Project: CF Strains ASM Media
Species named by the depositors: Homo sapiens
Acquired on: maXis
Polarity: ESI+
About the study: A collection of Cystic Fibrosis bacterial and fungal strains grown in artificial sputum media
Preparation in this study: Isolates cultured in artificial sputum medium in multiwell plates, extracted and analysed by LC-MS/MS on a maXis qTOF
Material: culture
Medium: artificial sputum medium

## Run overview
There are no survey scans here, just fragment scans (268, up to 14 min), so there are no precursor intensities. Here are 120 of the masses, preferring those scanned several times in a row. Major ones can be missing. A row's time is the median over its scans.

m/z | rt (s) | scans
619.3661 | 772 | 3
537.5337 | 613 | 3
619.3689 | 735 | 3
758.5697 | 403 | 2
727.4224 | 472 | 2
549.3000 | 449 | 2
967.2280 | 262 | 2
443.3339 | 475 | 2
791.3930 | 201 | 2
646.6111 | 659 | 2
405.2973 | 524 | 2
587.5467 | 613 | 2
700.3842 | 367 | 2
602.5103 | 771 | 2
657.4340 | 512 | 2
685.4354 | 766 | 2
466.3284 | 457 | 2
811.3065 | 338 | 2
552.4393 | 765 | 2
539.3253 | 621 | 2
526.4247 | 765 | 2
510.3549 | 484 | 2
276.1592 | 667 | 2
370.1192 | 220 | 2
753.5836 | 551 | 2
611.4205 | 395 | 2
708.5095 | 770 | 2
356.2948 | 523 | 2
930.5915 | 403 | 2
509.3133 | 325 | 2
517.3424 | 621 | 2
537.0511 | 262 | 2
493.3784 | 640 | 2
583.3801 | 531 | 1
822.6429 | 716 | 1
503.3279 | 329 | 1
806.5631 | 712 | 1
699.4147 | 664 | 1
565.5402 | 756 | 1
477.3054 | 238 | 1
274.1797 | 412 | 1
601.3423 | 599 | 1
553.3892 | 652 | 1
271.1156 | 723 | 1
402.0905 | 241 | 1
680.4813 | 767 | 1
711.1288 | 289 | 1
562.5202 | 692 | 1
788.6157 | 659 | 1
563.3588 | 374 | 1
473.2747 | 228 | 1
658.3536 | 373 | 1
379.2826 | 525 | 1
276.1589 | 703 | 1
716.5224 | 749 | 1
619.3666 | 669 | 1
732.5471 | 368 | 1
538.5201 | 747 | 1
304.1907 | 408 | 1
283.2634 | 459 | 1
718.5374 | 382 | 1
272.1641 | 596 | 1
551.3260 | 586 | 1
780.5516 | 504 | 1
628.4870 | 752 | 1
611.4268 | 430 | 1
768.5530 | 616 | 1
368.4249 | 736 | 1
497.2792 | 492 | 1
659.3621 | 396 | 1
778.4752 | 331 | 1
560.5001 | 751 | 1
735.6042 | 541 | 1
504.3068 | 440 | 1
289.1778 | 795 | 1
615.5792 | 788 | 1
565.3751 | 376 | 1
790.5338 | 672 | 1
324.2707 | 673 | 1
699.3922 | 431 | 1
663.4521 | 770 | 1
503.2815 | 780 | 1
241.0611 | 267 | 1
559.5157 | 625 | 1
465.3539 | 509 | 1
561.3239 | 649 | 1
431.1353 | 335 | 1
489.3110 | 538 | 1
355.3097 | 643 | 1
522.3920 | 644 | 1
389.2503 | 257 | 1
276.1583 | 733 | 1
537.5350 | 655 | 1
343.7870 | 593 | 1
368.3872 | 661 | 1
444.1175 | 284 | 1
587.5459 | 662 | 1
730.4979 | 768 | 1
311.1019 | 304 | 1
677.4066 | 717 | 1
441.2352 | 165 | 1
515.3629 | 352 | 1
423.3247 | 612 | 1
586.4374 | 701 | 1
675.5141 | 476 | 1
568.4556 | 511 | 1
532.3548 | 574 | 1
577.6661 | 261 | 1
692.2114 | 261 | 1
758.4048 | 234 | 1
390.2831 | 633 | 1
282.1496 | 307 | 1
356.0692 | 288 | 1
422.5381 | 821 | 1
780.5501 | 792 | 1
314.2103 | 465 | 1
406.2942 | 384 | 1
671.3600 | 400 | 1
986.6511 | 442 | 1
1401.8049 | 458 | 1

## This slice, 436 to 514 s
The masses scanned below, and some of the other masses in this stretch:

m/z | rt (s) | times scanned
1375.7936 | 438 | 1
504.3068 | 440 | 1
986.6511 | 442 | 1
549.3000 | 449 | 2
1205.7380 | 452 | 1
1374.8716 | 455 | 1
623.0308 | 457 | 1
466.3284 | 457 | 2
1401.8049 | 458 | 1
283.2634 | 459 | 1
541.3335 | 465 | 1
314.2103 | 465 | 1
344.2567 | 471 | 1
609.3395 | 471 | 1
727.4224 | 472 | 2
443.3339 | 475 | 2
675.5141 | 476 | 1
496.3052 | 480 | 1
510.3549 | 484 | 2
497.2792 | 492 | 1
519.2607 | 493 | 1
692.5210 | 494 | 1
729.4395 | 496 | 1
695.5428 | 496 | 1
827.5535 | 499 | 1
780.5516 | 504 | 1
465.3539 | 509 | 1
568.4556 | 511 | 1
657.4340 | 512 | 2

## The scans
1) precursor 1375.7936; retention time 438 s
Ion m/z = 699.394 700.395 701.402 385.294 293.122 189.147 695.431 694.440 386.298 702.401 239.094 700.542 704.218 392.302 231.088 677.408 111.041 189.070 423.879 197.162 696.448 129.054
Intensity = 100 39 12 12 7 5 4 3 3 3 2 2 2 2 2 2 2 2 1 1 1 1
The ion is C68H120NaO26+. This ion alone may not settle the call. Much of the strong signal is not assigned to this ion.

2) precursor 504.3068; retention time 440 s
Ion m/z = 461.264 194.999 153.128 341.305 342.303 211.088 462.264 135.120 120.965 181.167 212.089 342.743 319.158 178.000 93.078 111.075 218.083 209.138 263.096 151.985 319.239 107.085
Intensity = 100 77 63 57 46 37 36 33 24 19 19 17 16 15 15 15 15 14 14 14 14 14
Ion formula probably C23H48NNaO7P+. Estimated probability 0.59. Likely class: Glycerophospholipids.
Peaks: m/z 461.264 C21H43NaO7P+; m/z 342.303 C20H40NO3+; m/z 341.305 C21H41O3+; m/z 212.089 C8H15NNaO4+; m/z 153.128 C10H17O+; m/z 107.085 C8H11+

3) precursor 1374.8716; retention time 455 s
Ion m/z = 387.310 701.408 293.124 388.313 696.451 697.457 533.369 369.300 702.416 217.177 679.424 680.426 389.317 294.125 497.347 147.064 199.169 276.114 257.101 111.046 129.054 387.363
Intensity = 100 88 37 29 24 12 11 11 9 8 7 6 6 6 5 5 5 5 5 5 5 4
The ion is C68H128NO26+. This ion alone may not settle the call.

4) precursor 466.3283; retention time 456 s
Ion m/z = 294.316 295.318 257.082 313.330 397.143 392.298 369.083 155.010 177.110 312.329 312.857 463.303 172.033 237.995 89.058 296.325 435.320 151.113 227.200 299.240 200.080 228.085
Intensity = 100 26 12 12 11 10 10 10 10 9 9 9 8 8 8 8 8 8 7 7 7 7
The ion is C23H49NO6P+. Estimated probability 0.95. Likely class: Glycerophospholipids.
Peaks: m/z 312.329 C20H42NO+; m/z 294.316 C20H40N+; m/z 227.200 C14H27O2+; m/z 155.010 C3H8O5P+; m/z 151.113 C10H15O+

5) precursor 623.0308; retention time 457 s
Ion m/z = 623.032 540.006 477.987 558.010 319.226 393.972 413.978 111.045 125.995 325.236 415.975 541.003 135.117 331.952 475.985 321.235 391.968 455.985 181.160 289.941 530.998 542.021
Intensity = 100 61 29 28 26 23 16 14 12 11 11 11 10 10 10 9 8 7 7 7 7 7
By mass alone: 135.117 C10H15+.

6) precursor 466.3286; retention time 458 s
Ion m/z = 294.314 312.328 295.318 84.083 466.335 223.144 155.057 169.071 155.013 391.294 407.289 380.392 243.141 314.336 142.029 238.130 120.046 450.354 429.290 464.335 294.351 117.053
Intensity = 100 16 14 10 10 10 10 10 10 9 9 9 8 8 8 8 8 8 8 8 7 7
Likely the lipid LPE O-18:1 (C23H48NO6P, [M+H]+). Estimated probability 0.75.
Peaks: m/z 407.289 C21H44O5P+; m/z 312.328 C20H42NO+; m/z 294.314 C20H40N+

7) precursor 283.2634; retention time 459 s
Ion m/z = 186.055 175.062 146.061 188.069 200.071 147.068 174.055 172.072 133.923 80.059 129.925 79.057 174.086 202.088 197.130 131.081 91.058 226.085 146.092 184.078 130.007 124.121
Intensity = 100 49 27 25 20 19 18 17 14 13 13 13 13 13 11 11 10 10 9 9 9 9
Ion formula probably C18H35O2+. Much of the strong signal is not assigned to this ion.

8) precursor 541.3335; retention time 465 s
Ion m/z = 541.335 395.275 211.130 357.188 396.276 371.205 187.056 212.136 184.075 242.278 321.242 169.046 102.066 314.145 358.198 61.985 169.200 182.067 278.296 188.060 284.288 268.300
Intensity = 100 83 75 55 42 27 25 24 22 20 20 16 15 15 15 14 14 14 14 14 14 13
Ion formula probably C27H50NaO9+. A better scan would help confirm this. Estimated probability 0.74.
Peaks: m/z 541.335 C27H50NaO9+ (precursor); m/z 395.275 C21H40NaO5+; m/z 211.130 C10H20NaO3+; m/z 187.056 C6H12NaO5+; m/z 169.046 C6H10NaO4+
Possible structures for C27H50O9 [M+Na]+ (probability): CCCCCCCC(COC1OC(C)C(O)C(O)C1O)CC(=O)OC(CCCCCCC)CC(=O)O: 0.11; CCCCCCCC(CC(=O)OC(CCCCCCC)CC(=O)O)OCC1OC(C)C(O)C(O)C1O: 0.03; none of these: 0.86

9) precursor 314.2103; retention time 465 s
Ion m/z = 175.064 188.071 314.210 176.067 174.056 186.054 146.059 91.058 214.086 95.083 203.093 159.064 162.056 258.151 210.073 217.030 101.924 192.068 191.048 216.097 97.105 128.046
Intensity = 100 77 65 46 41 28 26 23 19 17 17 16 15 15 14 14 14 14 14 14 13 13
C20H28NO2+; most likely C20H27NO2 as [M+H]+. No structure assigned.

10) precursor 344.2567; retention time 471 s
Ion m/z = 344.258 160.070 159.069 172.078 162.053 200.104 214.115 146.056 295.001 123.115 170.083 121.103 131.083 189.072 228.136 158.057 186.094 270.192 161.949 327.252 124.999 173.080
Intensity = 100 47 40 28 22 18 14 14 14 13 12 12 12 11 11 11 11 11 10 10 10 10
The ion is C22H34NO2+. A better scan would help confirm this. Much of the strong signal is not assigned to this ion.

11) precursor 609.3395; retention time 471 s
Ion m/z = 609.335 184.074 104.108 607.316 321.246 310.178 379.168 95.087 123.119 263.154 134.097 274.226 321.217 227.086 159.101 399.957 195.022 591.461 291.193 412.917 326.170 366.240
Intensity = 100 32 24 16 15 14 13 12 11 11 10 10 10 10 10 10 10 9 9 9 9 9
By mass alone: 134.097 C9H12N+, 104.108 C5H14NO+, 95.087 C7H11+. Often a marker: 104.108 (choline); isomers are possible.

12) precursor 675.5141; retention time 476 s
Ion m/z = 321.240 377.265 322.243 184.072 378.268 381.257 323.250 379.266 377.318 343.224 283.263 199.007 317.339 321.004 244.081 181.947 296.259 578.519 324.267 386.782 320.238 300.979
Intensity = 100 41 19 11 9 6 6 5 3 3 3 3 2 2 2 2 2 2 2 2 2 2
Ion formula probably C39H72NaO7+. Estimated probability 0.50.
Peaks: m/z 379.266 C19H39O7+; m/z 377.265 C21H38NaO4+; m/z 321.240 C18H34NaO3+

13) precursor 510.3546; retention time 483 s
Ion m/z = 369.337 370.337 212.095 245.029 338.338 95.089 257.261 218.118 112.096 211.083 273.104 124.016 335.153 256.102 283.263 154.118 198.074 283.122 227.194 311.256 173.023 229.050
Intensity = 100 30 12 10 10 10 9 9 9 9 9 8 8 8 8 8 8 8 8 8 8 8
lysophosphatidylethanolamine; LPE 20:0; C25H52NO7P; [M+H]+. Branching and the place of the chain on the backbone are not determined.
Peaks: m/z 369.337 C23H45O3+; m/z 311.256 C19H35O3+; m/z 283.263 C18H35O2+; m/z 218.118 C13H16NO2+; m/z 124.016 C2H7NO3P+

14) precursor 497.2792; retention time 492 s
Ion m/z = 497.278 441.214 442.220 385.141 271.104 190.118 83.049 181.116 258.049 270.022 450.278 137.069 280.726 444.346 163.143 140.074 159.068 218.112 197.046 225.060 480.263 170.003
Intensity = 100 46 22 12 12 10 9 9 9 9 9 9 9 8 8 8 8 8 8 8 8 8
Ion formula probably C28H43NaO4P+. This ion alone may not settle the call.

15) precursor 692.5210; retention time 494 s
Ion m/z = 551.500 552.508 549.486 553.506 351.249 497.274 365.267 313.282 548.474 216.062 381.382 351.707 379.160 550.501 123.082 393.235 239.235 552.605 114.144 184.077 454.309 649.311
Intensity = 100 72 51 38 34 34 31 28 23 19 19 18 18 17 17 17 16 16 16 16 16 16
Ion formula probably C37H75NO8P+. Estimated probability 0.83. Likely class: Glycerophospholipids.
Peaks: m/z 551.500 C35H67O4+; m/z 550.501 C31H69NO4P+; m/z 549.486 C35H65O4+; m/z 365.267 C22H37O4+; m/z 216.062 C5H15NO6P+; m/z 184.077 C12H10NO+; m/z 123.082 C8H11O+

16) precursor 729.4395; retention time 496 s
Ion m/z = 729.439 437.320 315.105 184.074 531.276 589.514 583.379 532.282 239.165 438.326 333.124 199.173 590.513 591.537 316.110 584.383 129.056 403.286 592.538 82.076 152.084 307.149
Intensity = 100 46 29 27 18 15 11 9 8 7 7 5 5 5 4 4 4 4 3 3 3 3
Precursor loses C6H10O4 to 583.379.

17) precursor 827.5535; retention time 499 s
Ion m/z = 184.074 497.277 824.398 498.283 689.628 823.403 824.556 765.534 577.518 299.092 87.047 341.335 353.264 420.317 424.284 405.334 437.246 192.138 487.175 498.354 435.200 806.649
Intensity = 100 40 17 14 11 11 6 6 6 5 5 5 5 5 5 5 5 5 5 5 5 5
A weak lead: PC 36:6;O2, C44H76NO10P, [M+NH4]+. Estimated probability 0.65.
Peaks: m/z 487.175 C22H32O10P+; m/z 353.264 C16H37N2O6+; m/z 299.092 C17H15O5+; m/z 192.138 C12H18NO+; m/z 184.074 C5H15NO4P+

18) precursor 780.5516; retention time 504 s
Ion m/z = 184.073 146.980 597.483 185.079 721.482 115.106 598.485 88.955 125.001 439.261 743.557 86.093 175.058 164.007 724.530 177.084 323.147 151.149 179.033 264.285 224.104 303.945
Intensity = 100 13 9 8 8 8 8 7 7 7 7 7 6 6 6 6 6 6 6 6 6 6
C44H79NO8P+; most likely C44H78NO8P as [M+H]+. No structure assigned. Estimated probability 0.82. Likely class: Glycerophospholipids.
Peaks: m/z 724.530 C41H75NO7P+; m/z 721.482 C41H70O8P+; m/z 439.261 C24H40O5P+; m/z 224.104 C8H19NO4P+; m/z 184.073 C5H15NO4P+; m/z 179.033 C9H7O4+; m/z 151.149 C11H19+; m/z 125.001 C2H6O4P+

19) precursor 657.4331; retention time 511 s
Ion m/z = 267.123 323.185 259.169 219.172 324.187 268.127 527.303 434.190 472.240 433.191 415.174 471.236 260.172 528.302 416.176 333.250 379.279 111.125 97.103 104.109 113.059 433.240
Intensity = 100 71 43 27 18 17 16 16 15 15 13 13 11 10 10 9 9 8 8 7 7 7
[M+H]+ of C39H60O8, probably CC(C)(C)c1cc(CCC(=O)OCC(CO)(CO)COC(=O)CCc2cc(C(C)(C)C)c(O)c(C(C)(C)C)c2)cc(C(C)(C)C)c1O. Estimated probability 0.70.
Peaks: m/z 527.303 C31H43O7+; m/z 471.236 C27H35O7+; m/z 415.174 C23H27O7+; m/z 323.185 C18H27O5+; m/z 267.123 C14H19O5+; m/z 259.169 C17H23O2+; m/z 113.059 C6H9O2+
Possible structures for C39H60O8 [M+H]+ (probability): CC(C)(C)c1cc(CCC(=O)OCC(CO)(CO)COC(=O)CCc2cc(C(C)(C)C)c(O)c(C(C)(C)C)c2)cc(C(C)(C)C)c1O: 0.70; none of these: 0.30

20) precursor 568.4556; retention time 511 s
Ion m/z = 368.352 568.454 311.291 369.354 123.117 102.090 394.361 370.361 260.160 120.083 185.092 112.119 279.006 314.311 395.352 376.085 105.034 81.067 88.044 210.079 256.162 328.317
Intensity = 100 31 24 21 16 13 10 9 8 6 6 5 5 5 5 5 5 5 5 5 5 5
Ion formula probably C33H62NO6+. A better scan would help confirm this. Estimated probability 0.76.
Peaks: m/z 568.454 C33H62NO6+ (precursor); m/z 395.352 C25H47O3+; m/z 368.352 C23H46NO2+; m/z 123.117 C9H15+; m/z 105.034 C7H5O+; m/z 102.090 C5H12NO+

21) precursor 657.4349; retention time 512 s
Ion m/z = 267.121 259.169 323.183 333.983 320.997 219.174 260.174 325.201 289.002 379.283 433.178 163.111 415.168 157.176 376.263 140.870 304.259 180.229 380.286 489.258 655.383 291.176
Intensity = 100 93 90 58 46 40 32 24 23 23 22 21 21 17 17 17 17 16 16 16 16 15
Ion formula probably C39H61O8+. A better scan would help confirm this. Estimated probability 0.72.
Peaks: m/z 379.283 C23H39O4+; m/z 325.201 C18H29O5+; m/z 323.183 C18H27O5+; m/z 291.176 C21H23O+; m/z 267.121 C14H19O5+; m/z 259.169 C17H23O2+; m/z 219.174 C15H23O+; m/z 163.111 C11H15O+
Possible structures for C39H60O8 [M+H]+ (probability): CC(C)(C)c1cc(CCC(=O)OCC(CO)(CO)COC(=O)CCc2cc(C(C)(C)C)c(O)c(C(C)(C)C)c2)cc(C(C)(C)C)c1O: 0.24; CC(C)(C)c1cc(CCC(=O)OCC(C)(COC(=O)CCc2cc(C(C)(C)C)c(O)c(C(C)(C)C)c2)C(O)O)cc(C(C)(C)C)c1O: 0.08; none of these: 0.68

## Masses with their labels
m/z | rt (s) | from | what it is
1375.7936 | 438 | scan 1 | probably C68H120NaO26+ (the spectrum may be mixed)
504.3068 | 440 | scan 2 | tentatively C23H48NNaO7P+
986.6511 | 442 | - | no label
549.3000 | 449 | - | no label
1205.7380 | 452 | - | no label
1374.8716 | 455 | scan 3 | probably C68H128NO26+
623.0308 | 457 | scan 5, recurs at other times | no label (perhaps background, or a peak's tail)
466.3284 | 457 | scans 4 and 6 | likely LPE O-18:1, C23H48NO6P [M+H]+
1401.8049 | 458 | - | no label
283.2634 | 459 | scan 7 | tentatively C18H35O2+ (the spectrum may be mixed)
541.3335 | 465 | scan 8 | tentatively C27H50NaO9+
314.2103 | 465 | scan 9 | probably C20H27NO2 [M+H]+
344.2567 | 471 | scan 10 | probably C22H34NO2+ (the spectrum may be mixed)
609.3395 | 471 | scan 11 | no label
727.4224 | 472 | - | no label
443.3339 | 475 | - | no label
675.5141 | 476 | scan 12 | tentatively C39H72NaO7+
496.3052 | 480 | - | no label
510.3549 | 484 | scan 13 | LPE 20:0, C25H52NO7P [M+H]+
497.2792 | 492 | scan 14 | tentatively C28H43NaO4P+
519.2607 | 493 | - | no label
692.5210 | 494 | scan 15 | tentatively C37H75NO8P+
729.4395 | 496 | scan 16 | no label
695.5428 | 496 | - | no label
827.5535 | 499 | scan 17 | tentatively PC 36:6;O2, C44H76NO10P [M+NH4]+
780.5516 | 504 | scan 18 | probably C44H78NO8P [M+H]+
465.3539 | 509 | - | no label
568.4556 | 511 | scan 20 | tentatively C33H62NO6+
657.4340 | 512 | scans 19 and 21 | likely CC(C)(C)c1cc(CCC(=O)OCC(CO)(CO)COC(=O)CCc2cc(C(C)(C)C)c(O)c(C(C)(C)C)c2)cc(C(C)(C)C)c1O, C39H60O8 [M+H]+, usually a lab contaminant